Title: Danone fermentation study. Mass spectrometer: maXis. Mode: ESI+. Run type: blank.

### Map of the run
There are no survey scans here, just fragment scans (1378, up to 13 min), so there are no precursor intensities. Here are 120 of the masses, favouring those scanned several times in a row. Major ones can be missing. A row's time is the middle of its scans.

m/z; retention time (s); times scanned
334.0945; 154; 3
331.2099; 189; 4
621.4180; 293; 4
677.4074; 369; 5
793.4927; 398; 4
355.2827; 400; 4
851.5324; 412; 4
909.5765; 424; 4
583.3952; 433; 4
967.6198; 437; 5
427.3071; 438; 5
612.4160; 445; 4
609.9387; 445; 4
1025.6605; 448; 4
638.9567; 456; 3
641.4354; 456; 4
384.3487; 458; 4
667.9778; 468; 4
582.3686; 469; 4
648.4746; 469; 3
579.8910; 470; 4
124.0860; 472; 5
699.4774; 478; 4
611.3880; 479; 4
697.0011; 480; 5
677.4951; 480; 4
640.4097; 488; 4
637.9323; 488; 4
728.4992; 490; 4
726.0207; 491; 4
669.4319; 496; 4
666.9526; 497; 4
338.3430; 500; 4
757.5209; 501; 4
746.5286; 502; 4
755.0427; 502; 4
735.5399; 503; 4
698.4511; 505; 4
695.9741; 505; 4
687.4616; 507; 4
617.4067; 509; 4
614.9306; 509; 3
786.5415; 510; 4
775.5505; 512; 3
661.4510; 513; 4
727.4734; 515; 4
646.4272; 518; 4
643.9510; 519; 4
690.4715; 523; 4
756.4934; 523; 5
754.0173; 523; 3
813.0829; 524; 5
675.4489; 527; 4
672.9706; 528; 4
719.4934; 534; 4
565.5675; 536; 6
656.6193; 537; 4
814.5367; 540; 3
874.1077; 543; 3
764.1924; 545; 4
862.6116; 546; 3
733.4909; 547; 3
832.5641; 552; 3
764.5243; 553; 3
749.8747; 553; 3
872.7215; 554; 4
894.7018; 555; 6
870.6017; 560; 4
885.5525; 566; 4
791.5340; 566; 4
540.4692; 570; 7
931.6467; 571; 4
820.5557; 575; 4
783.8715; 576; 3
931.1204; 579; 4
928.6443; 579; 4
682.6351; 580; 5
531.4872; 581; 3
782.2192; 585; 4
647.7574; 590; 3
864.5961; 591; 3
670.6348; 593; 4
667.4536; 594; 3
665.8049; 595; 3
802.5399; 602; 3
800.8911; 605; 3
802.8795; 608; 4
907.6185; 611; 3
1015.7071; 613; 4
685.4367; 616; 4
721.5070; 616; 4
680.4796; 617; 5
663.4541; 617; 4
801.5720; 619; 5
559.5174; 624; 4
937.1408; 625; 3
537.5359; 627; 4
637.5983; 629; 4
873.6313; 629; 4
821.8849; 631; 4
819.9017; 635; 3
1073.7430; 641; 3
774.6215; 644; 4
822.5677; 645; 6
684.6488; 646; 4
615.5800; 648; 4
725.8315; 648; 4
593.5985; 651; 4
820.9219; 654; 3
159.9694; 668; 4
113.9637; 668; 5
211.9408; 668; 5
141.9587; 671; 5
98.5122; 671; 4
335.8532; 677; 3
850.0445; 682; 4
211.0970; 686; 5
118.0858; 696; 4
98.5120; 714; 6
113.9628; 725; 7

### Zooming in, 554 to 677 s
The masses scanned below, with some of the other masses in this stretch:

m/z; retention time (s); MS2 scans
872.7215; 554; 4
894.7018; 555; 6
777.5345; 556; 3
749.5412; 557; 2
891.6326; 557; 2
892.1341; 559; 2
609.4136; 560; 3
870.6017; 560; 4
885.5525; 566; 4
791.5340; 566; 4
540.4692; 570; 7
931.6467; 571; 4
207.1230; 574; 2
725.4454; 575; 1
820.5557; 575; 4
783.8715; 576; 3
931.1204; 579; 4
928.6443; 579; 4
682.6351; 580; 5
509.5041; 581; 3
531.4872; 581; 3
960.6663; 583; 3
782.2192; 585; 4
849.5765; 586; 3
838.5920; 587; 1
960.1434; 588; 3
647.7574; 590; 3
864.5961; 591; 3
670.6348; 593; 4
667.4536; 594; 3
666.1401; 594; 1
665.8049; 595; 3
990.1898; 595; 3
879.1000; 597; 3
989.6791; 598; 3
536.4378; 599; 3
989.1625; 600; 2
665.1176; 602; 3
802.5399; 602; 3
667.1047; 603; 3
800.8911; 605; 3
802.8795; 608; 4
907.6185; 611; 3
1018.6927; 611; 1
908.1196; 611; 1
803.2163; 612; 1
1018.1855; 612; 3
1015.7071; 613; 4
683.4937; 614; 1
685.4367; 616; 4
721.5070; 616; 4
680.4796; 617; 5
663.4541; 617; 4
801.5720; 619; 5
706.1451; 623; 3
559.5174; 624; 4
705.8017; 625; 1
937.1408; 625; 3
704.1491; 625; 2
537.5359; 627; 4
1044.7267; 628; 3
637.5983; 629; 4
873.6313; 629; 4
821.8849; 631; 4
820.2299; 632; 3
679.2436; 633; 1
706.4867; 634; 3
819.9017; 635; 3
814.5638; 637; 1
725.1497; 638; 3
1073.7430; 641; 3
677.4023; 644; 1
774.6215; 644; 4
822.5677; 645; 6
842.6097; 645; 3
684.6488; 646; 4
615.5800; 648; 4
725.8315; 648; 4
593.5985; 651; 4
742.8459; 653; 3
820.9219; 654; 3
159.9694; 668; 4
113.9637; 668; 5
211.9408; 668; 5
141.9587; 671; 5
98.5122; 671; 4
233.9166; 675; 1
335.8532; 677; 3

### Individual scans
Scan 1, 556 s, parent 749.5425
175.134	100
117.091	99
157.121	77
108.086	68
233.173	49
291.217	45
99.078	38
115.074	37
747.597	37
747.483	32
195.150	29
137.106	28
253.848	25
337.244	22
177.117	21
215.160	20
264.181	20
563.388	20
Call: Small ions: 137.106 C8H13N2+. No confident formula. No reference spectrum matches.

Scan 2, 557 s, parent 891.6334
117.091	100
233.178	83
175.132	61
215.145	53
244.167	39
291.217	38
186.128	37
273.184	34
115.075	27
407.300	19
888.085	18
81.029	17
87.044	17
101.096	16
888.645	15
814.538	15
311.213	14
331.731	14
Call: Small ions: 117.091 C6H13O2+, 115.075 C6H11O2+, 87.044 C4H7O2+. No confident formula. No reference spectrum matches.

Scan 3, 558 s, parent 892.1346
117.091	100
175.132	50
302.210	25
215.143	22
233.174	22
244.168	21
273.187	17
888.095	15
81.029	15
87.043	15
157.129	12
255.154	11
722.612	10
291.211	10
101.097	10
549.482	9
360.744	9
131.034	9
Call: Small ions: 87.043 C4H7O2+. No confident formula. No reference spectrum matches.

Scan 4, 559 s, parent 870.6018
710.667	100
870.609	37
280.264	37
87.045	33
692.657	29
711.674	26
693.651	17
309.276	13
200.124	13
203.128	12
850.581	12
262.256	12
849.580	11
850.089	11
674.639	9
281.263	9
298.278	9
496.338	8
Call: Small ions: 87.045 C4H7O2+. No confident formula. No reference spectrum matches.

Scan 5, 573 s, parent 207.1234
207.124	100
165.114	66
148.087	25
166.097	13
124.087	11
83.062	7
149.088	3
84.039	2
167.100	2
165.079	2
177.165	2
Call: Likely formula C10H14N4O ([M+H]+, ion C10H15N4O+). (p = 0.80)

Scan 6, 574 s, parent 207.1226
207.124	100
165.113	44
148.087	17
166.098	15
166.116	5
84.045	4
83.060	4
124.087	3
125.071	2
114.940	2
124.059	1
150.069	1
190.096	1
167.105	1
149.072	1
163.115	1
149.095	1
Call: Composition C10H15N4O+; not identified further. (p = 0.92)

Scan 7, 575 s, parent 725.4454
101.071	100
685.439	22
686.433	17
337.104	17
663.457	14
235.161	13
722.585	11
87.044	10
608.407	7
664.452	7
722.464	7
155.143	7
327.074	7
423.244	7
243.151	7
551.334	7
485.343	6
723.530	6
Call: Small ions: 155.143 C10H19O+, 101.071 C4H9N2O+, 87.044 C4H7O2+. No confident formula. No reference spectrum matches.

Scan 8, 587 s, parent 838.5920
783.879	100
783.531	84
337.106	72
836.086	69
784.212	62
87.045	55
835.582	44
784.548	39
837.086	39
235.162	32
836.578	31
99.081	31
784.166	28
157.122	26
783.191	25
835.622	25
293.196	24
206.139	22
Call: Small ions: 157.122 C9H17O2+, 99.081 C6H11O+, 87.045 C4H7O2+. No confident formula. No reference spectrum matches.

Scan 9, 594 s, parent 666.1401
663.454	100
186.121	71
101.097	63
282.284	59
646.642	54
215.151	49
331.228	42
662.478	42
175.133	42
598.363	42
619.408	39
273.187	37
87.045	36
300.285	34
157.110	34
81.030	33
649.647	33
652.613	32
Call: Reads as inorganic or metal-containing ion. A better scan would help confirm this. (p = 0.78)

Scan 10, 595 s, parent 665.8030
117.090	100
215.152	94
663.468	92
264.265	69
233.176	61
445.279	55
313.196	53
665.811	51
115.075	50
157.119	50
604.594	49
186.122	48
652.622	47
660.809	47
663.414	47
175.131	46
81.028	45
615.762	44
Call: Reads as inorganic or metal-containing ion. A better scan would help confirm this. (p = 0.77)

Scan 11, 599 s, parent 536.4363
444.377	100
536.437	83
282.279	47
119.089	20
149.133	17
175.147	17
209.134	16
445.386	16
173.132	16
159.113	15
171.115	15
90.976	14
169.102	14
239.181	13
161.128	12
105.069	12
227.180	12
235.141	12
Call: Small ions: 173.132 C13H17+, 169.102 C13H13+, 159.113 C7H15N2O2+, 149.133 C11H17+, 105.069 C8H9+. No confident formula. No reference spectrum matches.

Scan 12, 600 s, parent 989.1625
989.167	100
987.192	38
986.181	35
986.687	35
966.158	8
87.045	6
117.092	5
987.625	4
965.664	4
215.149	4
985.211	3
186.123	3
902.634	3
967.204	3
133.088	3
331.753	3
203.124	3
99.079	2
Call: Small ions: 87.045 C4H7O2+. No confident formula. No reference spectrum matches.

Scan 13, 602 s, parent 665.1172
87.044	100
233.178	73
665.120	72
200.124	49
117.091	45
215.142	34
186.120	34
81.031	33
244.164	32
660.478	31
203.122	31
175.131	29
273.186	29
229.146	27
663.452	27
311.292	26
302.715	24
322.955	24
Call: Small ions: 117.091 C6H13O2+, 87.044 C4H7O2+. No confident formula. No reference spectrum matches.

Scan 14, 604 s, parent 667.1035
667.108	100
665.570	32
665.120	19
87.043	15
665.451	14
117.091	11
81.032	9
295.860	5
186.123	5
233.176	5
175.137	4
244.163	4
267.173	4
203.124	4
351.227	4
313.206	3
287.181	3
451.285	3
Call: Reads as inorganic or metal-containing ion. A better scan would help confirm this. (p = 0.78)

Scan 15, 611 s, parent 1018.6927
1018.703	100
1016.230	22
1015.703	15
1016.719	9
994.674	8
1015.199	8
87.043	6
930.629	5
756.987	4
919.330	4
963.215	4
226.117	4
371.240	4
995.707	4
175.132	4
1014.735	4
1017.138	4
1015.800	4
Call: Small ions: 87.043 C4H7O2+. No confident formula. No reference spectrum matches.

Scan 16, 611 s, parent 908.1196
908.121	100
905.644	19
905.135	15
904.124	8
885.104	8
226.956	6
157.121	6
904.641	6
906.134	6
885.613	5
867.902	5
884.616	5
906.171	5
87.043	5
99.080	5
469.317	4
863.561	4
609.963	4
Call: Small ions: 99.080 C6H11O+, 87.043 C4H7O2+. No confident formula. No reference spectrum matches.

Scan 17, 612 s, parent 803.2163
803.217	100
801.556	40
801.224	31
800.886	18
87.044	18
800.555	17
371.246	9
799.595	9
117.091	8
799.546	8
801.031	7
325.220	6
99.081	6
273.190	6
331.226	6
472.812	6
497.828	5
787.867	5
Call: Small ions: 117.091 C6H13O2+, 87.044 C4H7O2+. No confident formula. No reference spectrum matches.

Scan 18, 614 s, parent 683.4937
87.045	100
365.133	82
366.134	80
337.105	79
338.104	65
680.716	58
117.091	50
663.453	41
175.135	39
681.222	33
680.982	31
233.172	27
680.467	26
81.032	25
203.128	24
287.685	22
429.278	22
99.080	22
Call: Small ions: 99.080 C6H11O+, 87.045 C4H7O2+. No confident formula. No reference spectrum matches.

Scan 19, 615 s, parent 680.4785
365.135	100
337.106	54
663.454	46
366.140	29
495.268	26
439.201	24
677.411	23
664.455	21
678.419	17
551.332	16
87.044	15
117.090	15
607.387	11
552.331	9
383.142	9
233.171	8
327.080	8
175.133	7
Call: Losses from the precursor: NH3 to 663.454. Ion formula probably C42H67NO4P+.

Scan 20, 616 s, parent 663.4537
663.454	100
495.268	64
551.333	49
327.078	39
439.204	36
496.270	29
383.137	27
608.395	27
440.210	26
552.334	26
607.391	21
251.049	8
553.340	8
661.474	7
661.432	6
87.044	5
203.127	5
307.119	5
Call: Losses from the precursor: C4H8 to 607.391. Fragment formulas: 607.391 C38H56O4P+, 495.268 C30H40O4P+, 439.204 C26H32O4P+. Likely Tris(2,4-di-tert-butylphenyl)phosphate, CC(C)(C)c1ccc(OP(=O)(Oc2ccc(C(C)(C)C)cc2C(C)(C)C)Oc2ccc(C(C)(C)C)cc2C(C)(C)C)c(C(C)(C)C)c1 (C42H63O4P, [M+H]+). (p = 0.81).
Candidates for C42H63O4P [M+H]+, with the chance of each:
  Tris(2,4-di-tert-butylphenyl)phosphate, CC(C)(C)c1ccc(OP(=O)(Oc2ccc(C(C)(C)C)cc2C(C)(C)C)Oc2ccc(C(C)(C)C)cc2C(C)(C)C)c(C(C)(C)C)c1, p=0.81
  none of these, p=0.19

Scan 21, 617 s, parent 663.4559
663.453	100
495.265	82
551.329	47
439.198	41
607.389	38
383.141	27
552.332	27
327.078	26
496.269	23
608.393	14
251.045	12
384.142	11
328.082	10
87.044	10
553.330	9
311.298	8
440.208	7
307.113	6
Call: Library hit: Tris(2,4-di-tert-butylphenyl)phosphate; C42H63O4P; [M+H]+; CC(C)(C)c1ccc(OP(=O)(Oc2ccc(C(C)(C)C)cc2C(C)(C)C)Oc2ccc(C(C)(C)C)cc2C(C)(C)C)c(C(C)(C)C)c1. A positional isomer or stereoisomer could give the same spectrum.

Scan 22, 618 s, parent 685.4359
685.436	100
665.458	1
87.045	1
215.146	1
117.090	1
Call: Elutes with scan 20, and the two masses fit one molecule, C42H63O4P, as [M+H]+ there and [M+Na]+ here. So this ion is probably C42H63NaO4P+.

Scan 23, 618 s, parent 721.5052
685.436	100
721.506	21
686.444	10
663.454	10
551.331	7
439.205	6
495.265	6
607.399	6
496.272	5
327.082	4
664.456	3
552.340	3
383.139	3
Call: Ion formula probably C44H70N2O4P+. This ion alone may not settle the call. Much of the strong signal is not assigned to this ion.

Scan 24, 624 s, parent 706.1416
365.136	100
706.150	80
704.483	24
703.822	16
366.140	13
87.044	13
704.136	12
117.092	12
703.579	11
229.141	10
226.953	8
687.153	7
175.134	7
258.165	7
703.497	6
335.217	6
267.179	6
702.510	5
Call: Small ions: 117.092 C6H13O2+, 87.044 C4H7O2+. No confident formula. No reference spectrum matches.

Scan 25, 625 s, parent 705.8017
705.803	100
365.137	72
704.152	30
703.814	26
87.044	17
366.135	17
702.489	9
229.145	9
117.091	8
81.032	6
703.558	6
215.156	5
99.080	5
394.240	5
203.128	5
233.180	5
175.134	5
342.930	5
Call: Small ions: 99.080 C6H11O+, 87.044 C4H7O2+. No confident formula. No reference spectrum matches.

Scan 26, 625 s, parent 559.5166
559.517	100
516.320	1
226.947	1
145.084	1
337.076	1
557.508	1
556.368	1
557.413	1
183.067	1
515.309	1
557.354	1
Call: Composition C34H68N2NaO2+; not identified further. This ion alone may not settle the call.

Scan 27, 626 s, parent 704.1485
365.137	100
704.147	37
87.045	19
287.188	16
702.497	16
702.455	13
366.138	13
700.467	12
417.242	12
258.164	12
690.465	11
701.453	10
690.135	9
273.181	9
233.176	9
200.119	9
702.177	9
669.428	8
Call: Formula candidates: C28H32ClFN3O15+, score 1.00. If right, neutral C28H31ClFN3O15, [M+H]+. Under C28H32ClFN3O15+: fragment formulas: 690.135 C27H30ClFN3O15+, 273.181 C13H25N2O4+, 258.164 C17H21FN+. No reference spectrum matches.

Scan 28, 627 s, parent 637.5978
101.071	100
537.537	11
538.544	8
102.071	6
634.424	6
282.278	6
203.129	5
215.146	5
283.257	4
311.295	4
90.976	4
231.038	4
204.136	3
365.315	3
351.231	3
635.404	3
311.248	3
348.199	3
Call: Reads as inorganic or metal-containing ion. A better scan would help confirm this. (p = 0.74)

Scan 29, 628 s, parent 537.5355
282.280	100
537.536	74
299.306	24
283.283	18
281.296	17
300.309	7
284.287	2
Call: Assigned ions: 299.306 C18H39N2O+, 282.280 C18H36NO+. Tentatively N-[2-(hexadecanoylamino)ethyl]hexadecanamide, CCCCCCCCCCCCCCCC(=O)NCCNC(=O)CCCCCCCCCCCCCCC or a related isomer (C34H68N2O2, [M+H]+). (p = 0.68)

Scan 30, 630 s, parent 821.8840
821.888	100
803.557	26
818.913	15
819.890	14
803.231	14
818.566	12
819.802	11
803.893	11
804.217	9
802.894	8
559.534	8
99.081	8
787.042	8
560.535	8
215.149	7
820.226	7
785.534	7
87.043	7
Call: Small ions: 99.081 C6H11O+. No confident formula. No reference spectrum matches.

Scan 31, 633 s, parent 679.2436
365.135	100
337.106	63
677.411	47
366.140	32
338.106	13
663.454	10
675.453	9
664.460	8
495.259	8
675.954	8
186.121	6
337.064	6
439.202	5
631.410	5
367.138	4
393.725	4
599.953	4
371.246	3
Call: Ion formula probably C35H35N8O5S+. A better scan would help confirm this. (p = 0.73).
Candidates for C35H34N8O5S [M+H]+, with the chance of each:
  [C-]#[N+]C(=Cc1cc2c(s1)-c1ccc(N(C)CCOC(=O)NCc3ccc(COc4nc(N)nc5nc[nH]c45)cc3)cc1C2(C)C)C(=O)OC, p=0.13
  COC(=O)C(C#N)=Cc1cc2c(s1)-c1ccc(N(C)CCOC(=O)NCc3ccc(COc4nc(N)nc5nc[nH]c45)cc3)cc1C2(C)C, p=0.06
  none of these, p=0.81

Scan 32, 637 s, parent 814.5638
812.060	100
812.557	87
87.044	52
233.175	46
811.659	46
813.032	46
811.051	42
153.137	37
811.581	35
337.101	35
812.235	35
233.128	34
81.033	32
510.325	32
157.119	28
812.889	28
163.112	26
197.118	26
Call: Small ions: 163.112 C11H15O+, 87.044 C4H7O2+. No confident formula. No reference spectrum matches.

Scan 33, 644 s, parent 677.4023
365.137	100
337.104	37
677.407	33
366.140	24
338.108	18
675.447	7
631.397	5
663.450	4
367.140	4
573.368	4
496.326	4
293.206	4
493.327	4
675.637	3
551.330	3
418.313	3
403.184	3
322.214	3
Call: Formula candidates: C36H57N2O10+, score 0.19. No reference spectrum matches.

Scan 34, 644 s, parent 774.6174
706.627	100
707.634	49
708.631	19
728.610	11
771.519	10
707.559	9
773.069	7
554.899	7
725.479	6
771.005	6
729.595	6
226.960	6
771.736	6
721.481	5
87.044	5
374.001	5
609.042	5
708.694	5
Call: Losses from the precursor: CH2O2 to 728.610. Small ions: 87.044 C4H7O2+. No confident formula. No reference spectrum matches.

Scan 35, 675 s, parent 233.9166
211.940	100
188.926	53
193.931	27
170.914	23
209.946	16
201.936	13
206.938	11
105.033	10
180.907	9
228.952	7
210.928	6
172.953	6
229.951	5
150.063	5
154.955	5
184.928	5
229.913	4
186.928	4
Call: Reads as inorganic or metal-containing ion. (p = 0.65)

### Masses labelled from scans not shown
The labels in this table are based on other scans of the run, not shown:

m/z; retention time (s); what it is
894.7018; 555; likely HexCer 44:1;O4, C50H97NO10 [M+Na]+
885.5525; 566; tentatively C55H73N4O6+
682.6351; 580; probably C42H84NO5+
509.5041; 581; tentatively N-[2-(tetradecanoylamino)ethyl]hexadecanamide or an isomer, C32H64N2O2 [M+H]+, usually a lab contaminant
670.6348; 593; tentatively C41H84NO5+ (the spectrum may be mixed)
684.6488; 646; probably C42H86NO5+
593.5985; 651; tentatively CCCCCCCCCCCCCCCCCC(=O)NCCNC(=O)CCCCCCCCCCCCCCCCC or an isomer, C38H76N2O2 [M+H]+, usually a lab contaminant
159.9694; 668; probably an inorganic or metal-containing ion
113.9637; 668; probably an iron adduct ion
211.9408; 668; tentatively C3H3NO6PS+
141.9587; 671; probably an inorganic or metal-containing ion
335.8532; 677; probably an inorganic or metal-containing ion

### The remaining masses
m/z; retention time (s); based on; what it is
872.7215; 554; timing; probably [M+H]+ of the molecule that gives 894.7018 (likely HexCer 44:1;O4)
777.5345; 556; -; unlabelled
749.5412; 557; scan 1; unlabelled
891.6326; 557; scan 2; unlabelled
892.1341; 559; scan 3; unlabelled
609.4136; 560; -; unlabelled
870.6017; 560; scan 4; unlabelled
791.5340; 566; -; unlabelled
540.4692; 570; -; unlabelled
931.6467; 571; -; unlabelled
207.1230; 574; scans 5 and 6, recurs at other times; probably C10H14N4O [M+H]+ (perhaps background, or a peak's tail)
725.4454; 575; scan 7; unlabelled
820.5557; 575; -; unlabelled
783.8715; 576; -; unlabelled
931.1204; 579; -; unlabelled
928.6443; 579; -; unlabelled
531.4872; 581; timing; probably [M+Na]+ of the molecule that gives 509.5041 (C32H64N2O2), usually a lab contaminant
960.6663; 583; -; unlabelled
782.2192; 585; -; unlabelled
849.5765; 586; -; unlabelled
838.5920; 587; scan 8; unlabelled
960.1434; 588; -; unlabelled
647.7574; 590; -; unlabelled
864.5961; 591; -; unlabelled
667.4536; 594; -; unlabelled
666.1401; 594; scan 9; probably an inorganic or metal-containing ion
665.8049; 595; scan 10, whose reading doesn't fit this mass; unlabelled
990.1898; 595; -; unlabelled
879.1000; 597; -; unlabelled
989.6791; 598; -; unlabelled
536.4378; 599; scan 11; unlabelled
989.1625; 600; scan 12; unlabelled
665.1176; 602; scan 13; unlabelled
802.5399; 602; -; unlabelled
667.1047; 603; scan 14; probably an inorganic or metal-containing ion
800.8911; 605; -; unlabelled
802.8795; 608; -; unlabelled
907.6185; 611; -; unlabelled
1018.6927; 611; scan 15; unlabelled
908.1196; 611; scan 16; unlabelled
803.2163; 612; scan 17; unlabelled
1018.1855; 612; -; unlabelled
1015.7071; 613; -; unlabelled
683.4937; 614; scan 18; unlabelled
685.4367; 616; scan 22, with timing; probably [M+Na]+ of the molecule that gives 663.4541 (likely Tris(2,4-di-tert-butylphenyl)phosphate), usually a lab contaminant
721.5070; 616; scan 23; tentatively C44H70N2O4P+ (the spectrum may be mixed)
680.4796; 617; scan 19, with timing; probably [M+NH4]+ of the molecule that gives 663.4541 (likely Tris(2,4-di-tert-butylphenyl)phosphate), usually a lab contaminant
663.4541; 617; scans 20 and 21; likely Tris(2,4-di-tert-butylphenyl)phosphate, C42H63O4P [M+H]+, usually a lab contaminant
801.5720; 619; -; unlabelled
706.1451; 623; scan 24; unlabelled
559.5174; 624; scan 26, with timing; probably [M+Na]+ of the molecule that gives 537.5359 (tentatively N-[2-(hexadecanoylamino)ethyl]hexadecanamide or an isomer), usually a lab contaminant
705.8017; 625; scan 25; unlabelled
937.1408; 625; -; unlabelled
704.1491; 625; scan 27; unlabelled
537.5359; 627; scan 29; tentatively N-[2-(hexadecanoylamino)ethyl]hexadecanamide or an isomer, C34H68N2O2 [M+H]+, usually a lab contaminant
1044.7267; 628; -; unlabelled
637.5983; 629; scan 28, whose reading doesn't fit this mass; unlabelled
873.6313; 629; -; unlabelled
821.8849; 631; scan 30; unlabelled
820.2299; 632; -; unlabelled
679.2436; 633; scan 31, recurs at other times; tentatively C35H35N8O5S+ (perhaps background, or a peak's tail)
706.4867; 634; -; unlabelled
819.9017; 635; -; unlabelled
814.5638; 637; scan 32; unlabelled
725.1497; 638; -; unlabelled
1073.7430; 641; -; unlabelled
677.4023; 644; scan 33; unlabelled
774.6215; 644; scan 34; unlabelled
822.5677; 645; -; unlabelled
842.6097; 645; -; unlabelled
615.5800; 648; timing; probably [M+Na]+ of the molecule that gives 593.5985 (C38H76N2O2), usually a lab contaminant
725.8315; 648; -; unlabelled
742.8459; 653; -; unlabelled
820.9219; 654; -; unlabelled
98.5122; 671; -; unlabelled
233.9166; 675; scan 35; probably an inorganic or metal-containing ion

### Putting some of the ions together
- At 555 s, 2 masses probably come from one molecule, likely HexCer 44:1;O4 (C50H97NO10): 894.7018 [M+Na]+ and 872.7215 [M+H]+.
- At 581 s, 2 masses probably come from one molecule, tentatively N-[2-(tetradecanoylamino)ethyl]hexadecanamide or an isomer (C32H64N2O2), usually a lab contaminant: 509.5041 [M+H]+ and 531.4872 [M+Na]+.
- At 617 s, 3 masses probably come from one molecule, likely Tris(2,4-di-tert-butylphenyl)phosphate (C42H63O4P), usually a lab contaminant: 663.4541 [M+H]+, 685.4367 [M+Na]+ and 680.4796 [M+NH4]+.
- At 627 s, 2 masses probably come from one molecule, tentatively N-[2-(hexadecanoylamino)ethyl]hexadecanamide or an isomer (C34H68N2O2), usually a lab contaminant: 537.5359 [M+H]+ and 559.5174 [M+Na]+.
- At 651 s, 2 masses probably come from one molecule, tentatively CCCCCCCCCCCCCCCCCC(=O)NCCNC(=O)CCCCCCCCCCCCCCCCC or an isomer (C38H76N2O2), usually a lab contaminant: 593.5985 [M+H]+ and 615.5800 [M+Na]+.